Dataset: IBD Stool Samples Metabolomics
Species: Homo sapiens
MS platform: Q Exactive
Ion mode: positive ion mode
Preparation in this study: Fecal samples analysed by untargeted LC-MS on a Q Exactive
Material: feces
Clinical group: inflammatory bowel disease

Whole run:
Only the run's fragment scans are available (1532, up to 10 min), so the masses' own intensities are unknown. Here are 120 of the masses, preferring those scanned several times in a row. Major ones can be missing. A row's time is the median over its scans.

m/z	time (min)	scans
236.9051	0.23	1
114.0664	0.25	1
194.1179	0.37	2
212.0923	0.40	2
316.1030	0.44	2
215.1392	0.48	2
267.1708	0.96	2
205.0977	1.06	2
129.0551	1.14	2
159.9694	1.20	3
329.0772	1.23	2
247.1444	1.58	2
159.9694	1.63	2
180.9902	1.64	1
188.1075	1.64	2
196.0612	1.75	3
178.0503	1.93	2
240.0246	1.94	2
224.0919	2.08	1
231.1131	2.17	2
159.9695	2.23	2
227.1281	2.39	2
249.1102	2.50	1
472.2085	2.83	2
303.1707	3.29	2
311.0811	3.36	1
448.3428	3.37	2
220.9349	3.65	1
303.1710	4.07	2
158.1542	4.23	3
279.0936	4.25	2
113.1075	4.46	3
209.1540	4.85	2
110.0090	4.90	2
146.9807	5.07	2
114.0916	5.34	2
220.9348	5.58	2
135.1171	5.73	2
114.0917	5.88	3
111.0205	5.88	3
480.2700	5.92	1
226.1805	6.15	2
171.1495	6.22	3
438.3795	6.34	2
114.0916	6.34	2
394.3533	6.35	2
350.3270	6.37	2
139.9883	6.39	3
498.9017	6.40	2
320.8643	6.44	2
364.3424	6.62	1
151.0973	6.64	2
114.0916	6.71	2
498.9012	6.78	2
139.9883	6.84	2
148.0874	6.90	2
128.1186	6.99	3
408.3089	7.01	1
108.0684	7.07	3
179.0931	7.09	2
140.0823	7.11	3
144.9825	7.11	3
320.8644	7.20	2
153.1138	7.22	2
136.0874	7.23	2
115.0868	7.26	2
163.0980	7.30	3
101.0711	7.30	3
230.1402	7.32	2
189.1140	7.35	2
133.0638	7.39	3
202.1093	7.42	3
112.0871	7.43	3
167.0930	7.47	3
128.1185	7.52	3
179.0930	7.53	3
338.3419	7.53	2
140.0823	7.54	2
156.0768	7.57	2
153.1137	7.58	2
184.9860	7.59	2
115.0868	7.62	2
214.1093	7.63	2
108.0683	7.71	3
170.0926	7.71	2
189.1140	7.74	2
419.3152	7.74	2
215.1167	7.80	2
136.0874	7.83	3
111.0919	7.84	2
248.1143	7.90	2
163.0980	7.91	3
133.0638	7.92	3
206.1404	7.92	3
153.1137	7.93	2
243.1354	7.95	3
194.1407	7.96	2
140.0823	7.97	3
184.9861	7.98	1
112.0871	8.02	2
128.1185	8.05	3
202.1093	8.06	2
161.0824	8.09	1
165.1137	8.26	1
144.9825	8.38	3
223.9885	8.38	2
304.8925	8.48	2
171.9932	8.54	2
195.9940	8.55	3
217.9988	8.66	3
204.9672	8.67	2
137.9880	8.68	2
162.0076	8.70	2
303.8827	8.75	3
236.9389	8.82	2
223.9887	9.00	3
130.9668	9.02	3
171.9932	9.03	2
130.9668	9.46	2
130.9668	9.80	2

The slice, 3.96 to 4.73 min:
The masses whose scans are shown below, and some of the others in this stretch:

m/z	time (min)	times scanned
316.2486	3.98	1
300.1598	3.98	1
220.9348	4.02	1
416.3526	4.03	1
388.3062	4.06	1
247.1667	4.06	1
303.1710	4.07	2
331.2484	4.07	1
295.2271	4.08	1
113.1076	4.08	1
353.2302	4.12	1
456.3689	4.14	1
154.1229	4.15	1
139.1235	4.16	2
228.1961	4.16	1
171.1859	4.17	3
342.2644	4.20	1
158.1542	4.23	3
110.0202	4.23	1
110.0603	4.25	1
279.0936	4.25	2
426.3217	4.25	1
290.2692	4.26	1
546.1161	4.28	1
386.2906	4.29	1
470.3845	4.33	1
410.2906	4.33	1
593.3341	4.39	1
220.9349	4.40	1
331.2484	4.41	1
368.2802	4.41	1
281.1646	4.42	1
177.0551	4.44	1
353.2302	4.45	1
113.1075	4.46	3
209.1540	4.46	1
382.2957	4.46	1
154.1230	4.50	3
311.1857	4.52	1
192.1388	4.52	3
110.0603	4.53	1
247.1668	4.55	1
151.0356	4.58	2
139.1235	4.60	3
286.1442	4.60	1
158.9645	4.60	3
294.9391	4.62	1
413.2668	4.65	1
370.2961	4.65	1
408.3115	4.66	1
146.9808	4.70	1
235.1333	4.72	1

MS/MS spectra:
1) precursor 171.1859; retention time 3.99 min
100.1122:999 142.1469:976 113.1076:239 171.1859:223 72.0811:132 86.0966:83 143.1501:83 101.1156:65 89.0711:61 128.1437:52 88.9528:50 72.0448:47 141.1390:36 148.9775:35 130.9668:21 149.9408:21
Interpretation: Ion C10H23N2+, likely [M+H]+ of C10H22N2; structure open. Confidence 0.89.
Structure candidates for C10H22N2 [M+H]+, most likely first:
  0.17 N,N,N',N'-tetraethylethene-1,2-diamine, CCN(C=CN(CC)CC)CC
  0.83 other
Peak assignments:
  m/z 72.0811 C4H10N+ (C6H13N lost)
  m/z 86.0966 C5H12N+ (C5H11N lost)
  m/z 100.1122 C6H14N+ (C4H9N lost)
  m/z 113.1076 C6H13N2+ (C4H10 lost)
  m/z 128.1437 C8H18N+ (C2H5N lost)
  m/z 171.1859 C10H23N2+ (precursor)

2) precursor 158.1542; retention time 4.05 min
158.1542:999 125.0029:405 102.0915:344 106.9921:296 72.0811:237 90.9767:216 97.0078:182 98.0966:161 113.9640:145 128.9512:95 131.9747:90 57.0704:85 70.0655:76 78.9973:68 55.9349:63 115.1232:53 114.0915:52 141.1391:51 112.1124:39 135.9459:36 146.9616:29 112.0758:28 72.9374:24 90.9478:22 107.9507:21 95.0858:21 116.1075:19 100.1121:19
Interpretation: Ion formula C9H20NO+; adduct and structure open.

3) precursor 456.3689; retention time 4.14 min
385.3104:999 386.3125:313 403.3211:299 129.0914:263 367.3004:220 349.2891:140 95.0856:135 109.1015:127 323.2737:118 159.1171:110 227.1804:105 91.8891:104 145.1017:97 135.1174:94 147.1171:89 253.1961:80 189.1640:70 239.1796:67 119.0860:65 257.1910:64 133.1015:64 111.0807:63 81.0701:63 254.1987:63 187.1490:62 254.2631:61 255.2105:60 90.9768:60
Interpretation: [M+NH4]+ of C26H46O5; a weak lead is CC(O)C(O)CCC(C)C1CCC2C3C(O)CC4CC(O)CCC4(C)C3CC(O)C12C or something close to it. Confidence 0.52. Likely class: Steroids and steroid derivatives.
Structure candidates for C26H46O5 [M+NH4]+, most likely first:
  0.22 CC(O)C(O)CCC(C)C1CCC2C3C(O)CC4CC(O)CCC4(C)C3CC(O)C12C
  0.13 CC(CCC(O)CCO)C1CCC2C3C(O)CC4CC(O)CCC4(C)C3CC(O)C12C
  0.65 other
Peak assignments:
  m/z 81.0701 C6H9+
  m/z 95.0856 C7H11+
  m/z 109.1015 C8H13+
  m/z 111.0807 C7H11O+
  m/z 119.0860 C9H11+
  m/z 129.0914 C7H13O2+
  m/z 133.1015 C10H13+
  m/z 135.1174 C10H15+
  m/z 145.1017 C11H13+
  m/z 147.1171 C11H15+
  m/z 159.1171 C12H15+
  m/z 187.1490 C14H19+
  m/z 189.1640 C14H21+
  m/z 227.1804 C17H23+
  m/z 239.1796 C18H23+
  m/z 323.2737 C24H35+
  m/z 367.3004 C26H39O+
  m/z 385.3104 C26H41O2+
  m/z 403.3211 C26H43O3+ (2 H2O + NH3 lost)

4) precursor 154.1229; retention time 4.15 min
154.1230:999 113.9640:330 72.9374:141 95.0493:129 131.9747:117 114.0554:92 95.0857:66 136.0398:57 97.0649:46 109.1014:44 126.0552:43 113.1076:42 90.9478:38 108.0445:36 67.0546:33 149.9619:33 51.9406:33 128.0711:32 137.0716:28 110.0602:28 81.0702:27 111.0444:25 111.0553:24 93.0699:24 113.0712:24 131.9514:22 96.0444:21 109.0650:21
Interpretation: Ion formula probably C9H16NO+.

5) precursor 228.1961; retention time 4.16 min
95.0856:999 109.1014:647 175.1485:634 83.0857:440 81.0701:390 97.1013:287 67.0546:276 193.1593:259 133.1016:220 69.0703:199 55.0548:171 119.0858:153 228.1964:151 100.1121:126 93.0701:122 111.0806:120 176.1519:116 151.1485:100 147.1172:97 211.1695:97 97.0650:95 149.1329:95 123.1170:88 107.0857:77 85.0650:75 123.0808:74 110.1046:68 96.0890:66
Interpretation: Ion formula C13H26NO2+; adduct and structure open. Confidence 1.00. Likely class: Fatty Acyls.
Peak assignments:
  m/z 55.0548 C4H7+ (C9H19NO2 lost)
  m/z 67.0546 C5H7+ (C8H19NO2 lost)
  m/z 69.0703 C5H9+ (C8H17NO2 lost)
  m/z 81.0701 C6H9+ (C7H17NO2 lost)
  m/z 83.0857 C6H11+ (C7H15NO2 lost)
  m/z 85.0650 C5H9O+ (C8H17NO lost)
  m/z 93.0701 C7H9+
  m/z 95.0856 C7H11+ (C6H15NO2 lost)
  m/z 97.0650 C6H9O+ (C7H17NO lost)
  m/z 97.1013 C7H13+ (C6H13NO2 lost)
  m/z 100.1121 C6H14N+ (C7H12O2 lost)
  m/z 107.0857 C8H11+
  m/z 109.1014 C8H13+ (C5H13NO2 lost)
  m/z 111.0806 C7H11O+ (C6H15NO lost)
  m/z 119.0858 C9H11+
  m/z 123.0808 C8H11O+
  m/z 123.1170 C9H15+ (C4H11NO2 lost)
  m/z 133.1016 C10H13+
  m/z 147.1172 C11H15+
  m/z 149.1329 C11H17+
  m/z 151.1485 C11H19+ (C2H7NO2 lost)
  m/z 175.1485 C13H19+ (2 H2O + NH3 lost)
  m/z 193.1593 C13H21O+ (H2O + NH3 lost)
  m/z 211.1695 C13H23O2+ (NH3 lost)
  m/z 228.1964 C13H26NO2+ (precursor)

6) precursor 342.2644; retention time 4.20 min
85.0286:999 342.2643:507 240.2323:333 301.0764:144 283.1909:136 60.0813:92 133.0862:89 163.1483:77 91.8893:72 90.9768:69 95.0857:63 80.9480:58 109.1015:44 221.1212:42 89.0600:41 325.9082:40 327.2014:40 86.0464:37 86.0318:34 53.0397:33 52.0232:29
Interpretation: CAR 12:1, C19H35NO4, [M+H]+; acylcarnitine by its class-specific fragments.
Peak assignments:
  m/z 60.0813 C3H10N+
  m/z 85.0286 C4H5O2+
  m/z 95.0857 C7H11+
  m/z 109.1015 C8H13+
  m/z 163.1483 C12H19+ (C7H17NO4 lost)
  m/z 240.2323 C15H30NO+ (C4H6O3 lost)
  m/z 283.1909 C16H27O4+ (C3H9N lost)
  m/z 342.2643 C19H36NO4+ (precursor)

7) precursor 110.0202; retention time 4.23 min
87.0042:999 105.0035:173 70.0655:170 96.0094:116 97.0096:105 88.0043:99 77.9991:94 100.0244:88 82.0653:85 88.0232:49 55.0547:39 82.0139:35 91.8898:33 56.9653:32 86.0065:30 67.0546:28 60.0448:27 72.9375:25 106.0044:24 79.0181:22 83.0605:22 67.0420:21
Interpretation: Likely inorganic or metal-containing ion. Confidence 0.91.

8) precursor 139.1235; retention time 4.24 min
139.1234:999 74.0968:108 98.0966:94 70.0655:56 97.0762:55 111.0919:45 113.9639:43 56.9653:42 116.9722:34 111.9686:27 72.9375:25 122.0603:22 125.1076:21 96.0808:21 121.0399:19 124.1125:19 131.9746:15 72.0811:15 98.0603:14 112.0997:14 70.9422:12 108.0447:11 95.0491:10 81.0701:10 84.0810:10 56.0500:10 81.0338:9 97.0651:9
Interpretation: Ion formula probably C8H15N2+. This spectrum alone may not be enough to confirm it. Confidence 0.73.
Peak assignments:
  m/z 56.0500 C3H6N+ (C5H9N lost)
  m/z 70.0655 C4H8N+ (C4H7N lost)
  m/z 72.0811 C4H10N+ (C4H5N lost)
  m/z 74.0968 C4H12N+ (C4H3N lost)
  m/z 81.0701 C6H9+ (C2H6N2 lost)
  m/z 84.0810 C5H10N+ (C3H5N lost)
  m/z 96.0808 C6H10N+ (C2H5N lost)
  m/z 97.0762 C5H9N2+ (C3H6 lost)
  m/z 98.0966 C6H12N+ (C2H3N lost)
  m/z 111.0919 C6H11N2+ (C2H4 lost)
  m/z 125.1076 C7H13N2+ (CH2 lost)
  m/z 139.1234 C8H15N2+ (precursor)

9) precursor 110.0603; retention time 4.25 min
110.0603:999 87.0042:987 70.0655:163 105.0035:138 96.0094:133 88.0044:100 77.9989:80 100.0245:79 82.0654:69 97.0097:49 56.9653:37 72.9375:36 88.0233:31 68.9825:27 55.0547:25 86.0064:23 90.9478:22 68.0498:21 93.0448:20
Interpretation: Ion formula probably C6H8NO+. May be an in-source fragment. Some main peaks are unassigned, so the spectrum may be mixed.

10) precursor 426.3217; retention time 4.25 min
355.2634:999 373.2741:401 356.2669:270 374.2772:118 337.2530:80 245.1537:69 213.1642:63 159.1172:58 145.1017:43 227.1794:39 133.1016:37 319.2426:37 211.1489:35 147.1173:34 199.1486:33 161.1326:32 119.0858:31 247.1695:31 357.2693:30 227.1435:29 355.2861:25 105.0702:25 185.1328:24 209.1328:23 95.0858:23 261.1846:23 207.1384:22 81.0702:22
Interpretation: cholic acid, C24H40O5, [M+NH4]+, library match (level 2). SMILES CC(CCC(=O)O)C1CCC2C3C(O)CC4CC(O)CCC4(C)C3CC(O)C12C.
Peak assignments:
  m/z 81.0702 C6H9+
  m/z 95.0858 C7H11+
  m/z 105.0702 C8H9+
  m/z 119.0858 C9H11+
  m/z 133.1016 C10H13+
  m/z 145.1017 C11H13+
  m/z 147.1173 C11H15+
  m/z 159.1172 C12H15+
  m/z 161.1326 C12H17+
  m/z 185.1328 C14H17+
  m/z 199.1486 C15H19+
  m/z 209.1328 C16H17+
  m/z 213.1642 C16H21+
  m/z 227.1435 C16H19O+
  m/z 227.1794 C17H23+
  m/z 337.2530 C24H33O+
  m/z 355.2634 C24H35O2+
  m/z 373.2741 C24H37O3+ (2 H2O + NH3 lost)

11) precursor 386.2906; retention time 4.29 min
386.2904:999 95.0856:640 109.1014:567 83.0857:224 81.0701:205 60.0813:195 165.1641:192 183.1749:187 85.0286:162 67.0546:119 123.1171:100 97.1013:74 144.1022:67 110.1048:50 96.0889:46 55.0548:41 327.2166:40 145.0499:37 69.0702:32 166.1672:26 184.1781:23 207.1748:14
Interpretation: Ion formula C21H40NO5+; adduct and structure open. Confidence 1.00. Likely class: Fatty Acyls.
Peak assignments:
  m/z 55.0548 C4H7+
  m/z 60.0813 C3H10N+
  m/z 67.0546 C5H7+
  m/z 69.0702 C5H9+
  m/z 81.0701 C6H9+
  m/z 83.0857 C6H11+
  m/z 85.0286 C4H5O2+
  m/z 95.0856 C7H11+
  m/z 97.1013 C7H13+
  m/z 109.1014 C8H13+
  m/z 123.1171 C9H15+
  m/z 144.1022 C7H14NO2+
  m/z 145.0499 C6H9O4+
  m/z 165.1641 C12H21+
  m/z 183.1749 C12H23O+
  m/z 327.2166 C18H31O5+ (C3H9N lost)
  m/z 386.2904 C21H40NO5+ (precursor)

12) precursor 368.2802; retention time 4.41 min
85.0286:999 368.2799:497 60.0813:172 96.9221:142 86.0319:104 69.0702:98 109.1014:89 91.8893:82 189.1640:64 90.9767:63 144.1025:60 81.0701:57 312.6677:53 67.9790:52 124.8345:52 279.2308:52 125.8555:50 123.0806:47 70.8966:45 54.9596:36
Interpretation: Ion formula C21H38NO4+; adduct and structure open. Confidence 1.00.
Peak assignments:
  m/z 60.0813 C3H10N+
  m/z 69.0702 C5H9+
  m/z 81.0701 C6H9+
  m/z 85.0286 C4H5O2+
  m/z 109.1014 C8H13+
  m/z 123.0806 C8H11O+
  m/z 144.1025 C7H14NO2+
  m/z 189.1640 C14H21+ (C7H17NO4 lost)
  m/z 368.2799 C21H38NO4+ (precursor)

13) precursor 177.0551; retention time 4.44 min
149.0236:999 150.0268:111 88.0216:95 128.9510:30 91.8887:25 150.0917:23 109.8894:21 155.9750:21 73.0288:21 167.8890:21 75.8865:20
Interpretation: Ion formula C10H9O3+; adduct and structure open. May be an in-source fragment. Confidence 0.95.
Peak assignments:
  m/z 149.0236 C8H5O3+ (C2H4 lost)

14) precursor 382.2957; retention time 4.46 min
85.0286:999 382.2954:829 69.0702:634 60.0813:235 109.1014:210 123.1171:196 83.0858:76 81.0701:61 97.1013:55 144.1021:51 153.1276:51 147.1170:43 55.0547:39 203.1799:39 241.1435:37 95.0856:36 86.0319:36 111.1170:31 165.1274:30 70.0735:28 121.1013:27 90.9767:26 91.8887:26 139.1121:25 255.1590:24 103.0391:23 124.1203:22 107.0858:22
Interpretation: [M+H]+ of CAR 15:2, C22H39NO4 (rule-based lipid annotation). Double-bond position and branching are not determined.
Peak assignments:
  m/z 60.0813 C3H10N+
  m/z 69.0702 C5H9+
  m/z 81.0701 C6H9+
  m/z 83.0858 C6H11+
  m/z 85.0286 C4H5O2+
  m/z 97.1013 C7H13+
  m/z 109.1014 C8H13+
  m/z 123.1171 C9H15+
  m/z 144.1021 C7H14NO2+
  m/z 147.1170 C11H15+
  m/z 153.1276 C10H17O+
  m/z 382.2954 C22H40NO4+ (precursor)

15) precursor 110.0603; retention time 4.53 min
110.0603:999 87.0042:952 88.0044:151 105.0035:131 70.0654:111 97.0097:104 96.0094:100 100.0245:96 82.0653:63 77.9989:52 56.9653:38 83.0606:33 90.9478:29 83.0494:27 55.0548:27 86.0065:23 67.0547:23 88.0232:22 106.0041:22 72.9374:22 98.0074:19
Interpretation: Ion formula probably C6H8NO+. This spectrum alone may not be enough to confirm it. Some main peaks are unassigned, so the spectrum may be mixed.

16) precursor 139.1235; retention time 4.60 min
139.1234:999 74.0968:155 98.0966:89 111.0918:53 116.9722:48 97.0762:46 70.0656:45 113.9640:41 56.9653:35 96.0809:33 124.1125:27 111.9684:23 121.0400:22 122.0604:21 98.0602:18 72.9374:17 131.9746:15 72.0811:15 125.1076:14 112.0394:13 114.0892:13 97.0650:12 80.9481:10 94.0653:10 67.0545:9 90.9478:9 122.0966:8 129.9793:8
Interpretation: Ion formula probably C8H15N2+. This scan alone may not settle the call. Confidence 0.84.
Peak assignments:
  m/z 67.0545 C5H7+ (C3H8N2 lost)
  m/z 70.0656 C4H8N+ (C4H7N lost)
  m/z 72.0811 C4H10N+ (C4H5N lost)
  m/z 74.0968 C4H12N+ (C4H3N lost)
  m/z 94.0653 C6H8N+ (C2H7N lost)
  m/z 96.0809 C6H10N+ (C2H5N lost)
  m/z 97.0762 C5H9N2+ (C3H6 lost)
  m/z 98.0966 C6H12N+ (C2H3N lost)
  m/z 111.0918 C6H11N2+ (C2H4 lost)
  m/z 122.0966 C8H12N+ (NH3 lost)
  m/z 125.1076 C7H13N2+ (CH2 lost)
  m/z 139.1234 C8H15N2+ (precursor)

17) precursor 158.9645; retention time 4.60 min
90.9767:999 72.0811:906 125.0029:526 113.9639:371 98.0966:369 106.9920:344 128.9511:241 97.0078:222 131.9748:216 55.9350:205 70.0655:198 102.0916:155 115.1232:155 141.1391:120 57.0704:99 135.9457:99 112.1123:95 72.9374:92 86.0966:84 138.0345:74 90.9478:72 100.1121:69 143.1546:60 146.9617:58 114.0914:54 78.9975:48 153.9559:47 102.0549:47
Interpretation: Unknown.

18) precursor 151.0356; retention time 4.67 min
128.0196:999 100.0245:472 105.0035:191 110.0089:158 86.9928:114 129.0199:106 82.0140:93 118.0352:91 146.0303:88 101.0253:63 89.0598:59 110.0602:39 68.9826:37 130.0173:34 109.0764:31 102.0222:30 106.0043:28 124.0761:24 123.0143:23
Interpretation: Likely magnesium adduct ion: MgC5H7N2O2+. Confidence 0.79.

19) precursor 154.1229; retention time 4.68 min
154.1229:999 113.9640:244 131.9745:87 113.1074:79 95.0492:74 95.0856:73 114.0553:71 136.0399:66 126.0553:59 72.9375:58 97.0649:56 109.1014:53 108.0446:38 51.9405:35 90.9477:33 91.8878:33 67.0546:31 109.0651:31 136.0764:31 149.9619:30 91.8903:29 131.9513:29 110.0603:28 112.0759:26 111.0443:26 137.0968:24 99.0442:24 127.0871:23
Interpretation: Ion C9H16NO+, likely [M+H]+ of C9H15NO; structure open.

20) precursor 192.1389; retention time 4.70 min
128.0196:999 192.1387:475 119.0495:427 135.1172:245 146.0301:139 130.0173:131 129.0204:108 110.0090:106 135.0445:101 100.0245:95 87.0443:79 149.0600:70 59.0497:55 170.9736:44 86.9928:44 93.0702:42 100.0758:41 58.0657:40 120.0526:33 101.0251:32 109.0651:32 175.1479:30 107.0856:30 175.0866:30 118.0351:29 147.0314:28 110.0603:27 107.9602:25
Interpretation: Ion formula probably C12H18NO+. Some main peaks are unassigned, so the spectrum may be mixed.

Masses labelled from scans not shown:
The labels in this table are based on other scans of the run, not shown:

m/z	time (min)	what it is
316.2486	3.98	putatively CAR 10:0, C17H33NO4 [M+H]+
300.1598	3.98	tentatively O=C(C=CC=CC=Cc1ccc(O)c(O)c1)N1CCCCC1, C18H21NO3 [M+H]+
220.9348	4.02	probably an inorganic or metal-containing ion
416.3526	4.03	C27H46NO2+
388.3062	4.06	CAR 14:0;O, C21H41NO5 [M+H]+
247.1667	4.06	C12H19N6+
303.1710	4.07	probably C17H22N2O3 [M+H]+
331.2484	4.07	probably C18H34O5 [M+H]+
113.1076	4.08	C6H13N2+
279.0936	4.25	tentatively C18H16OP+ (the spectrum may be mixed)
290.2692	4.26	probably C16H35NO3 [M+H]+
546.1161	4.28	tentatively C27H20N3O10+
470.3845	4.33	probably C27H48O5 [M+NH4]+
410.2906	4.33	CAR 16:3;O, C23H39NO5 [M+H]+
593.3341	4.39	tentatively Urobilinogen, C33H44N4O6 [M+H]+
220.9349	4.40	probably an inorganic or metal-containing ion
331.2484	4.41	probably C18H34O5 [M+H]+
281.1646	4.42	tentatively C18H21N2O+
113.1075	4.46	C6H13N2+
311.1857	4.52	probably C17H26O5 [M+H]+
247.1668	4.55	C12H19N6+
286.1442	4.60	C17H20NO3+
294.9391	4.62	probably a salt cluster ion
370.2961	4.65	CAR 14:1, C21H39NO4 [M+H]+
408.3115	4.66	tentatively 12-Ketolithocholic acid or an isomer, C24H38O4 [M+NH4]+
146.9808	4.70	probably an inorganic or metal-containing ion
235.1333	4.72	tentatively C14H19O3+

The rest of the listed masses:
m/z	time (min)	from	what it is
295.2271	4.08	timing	probably [M+H-2H2O]+ of the molecule that gives 331.2484 (C18H34O5)
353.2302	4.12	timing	probably [M+Na]+ of the molecule that gives 331.2484 (C18H34O5)
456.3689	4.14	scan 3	tentatively CC(O)C(O)CCC(C)C1CCC2C3C(O)CC4CC(O)CCC4(C)C3CC(O)C12C or an isomer, C26H46O5 [M+NH4]+
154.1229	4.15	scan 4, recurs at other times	tentatively C9H16NO+ (perhaps background, or a peak's tail)
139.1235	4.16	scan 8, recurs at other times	tentatively C8H15N2+ (perhaps background, or a peak's tail)
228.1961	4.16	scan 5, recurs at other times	C13H26NO2+ (perhaps background, or a peak's tail)
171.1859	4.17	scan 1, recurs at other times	probably C10H22N2 [M+H]+ (perhaps background, or a peak's tail)
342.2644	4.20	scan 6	CAR 12:1, C19H35NO4 [M+H]+
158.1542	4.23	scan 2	probably C9H20NO+
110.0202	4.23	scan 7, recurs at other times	probably an inorganic or metal-containing ion (perhaps background, or a peak's tail)
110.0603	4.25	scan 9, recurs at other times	tentatively C6H8NO+ (the spectrum may be mixed) (perhaps background, or a peak's tail)
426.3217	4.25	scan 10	putatively cholic acid, C24H40O5 [M+NH4]+
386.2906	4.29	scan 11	C21H40NO5+
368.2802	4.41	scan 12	C21H38NO4+
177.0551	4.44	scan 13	probably C10H9O3+
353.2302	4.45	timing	probably [M+Na]+ of the molecule that gives 331.2484 (C18H34O5)
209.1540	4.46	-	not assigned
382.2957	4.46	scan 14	CAR 15:2, C22H39NO4 [M+H]+
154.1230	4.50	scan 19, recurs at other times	probably C9H15NO [M+H]+ (perhaps background, or a peak's tail)
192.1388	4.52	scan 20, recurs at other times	tentatively C12H18NO+ (the spectrum may be mixed) (perhaps background, or a peak's tail)
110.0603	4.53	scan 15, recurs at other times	tentatively C6H8NO+ (the spectrum may be mixed) (perhaps background, or a peak's tail)
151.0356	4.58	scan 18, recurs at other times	probably a magnesium adduct ion (perhaps background, or a peak's tail)
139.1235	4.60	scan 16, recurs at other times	tentatively C8H15N2+ (perhaps background, or a peak's tail)
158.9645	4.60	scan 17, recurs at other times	not assigned (perhaps background, or a peak's tail)
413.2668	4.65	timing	probably [M+Na]+ of the molecule that gives 408.3115 (tentatively 12-Ketolithocholic acid or an isomer)

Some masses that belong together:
- At 4.07 min, 3 masses probably come from one molecule, C18H34O5: 331.2484 [M+H]+, 353.2302 [M+Na]+ and 295.2271 [M+H-2H2O]+.
- At 4.41 min, 2 masses probably come from one molecule, C18H34O5: 331.2484 [M+H]+ and 353.2302 [M+Na]+.
- At 4.66 min, 2 masses probably come from one molecule, tentatively 12-Ketolithocholic acid or an isomer (C24H38O4): 408.3115 [M+NH4]+ and 413.2668 [M+Na]+.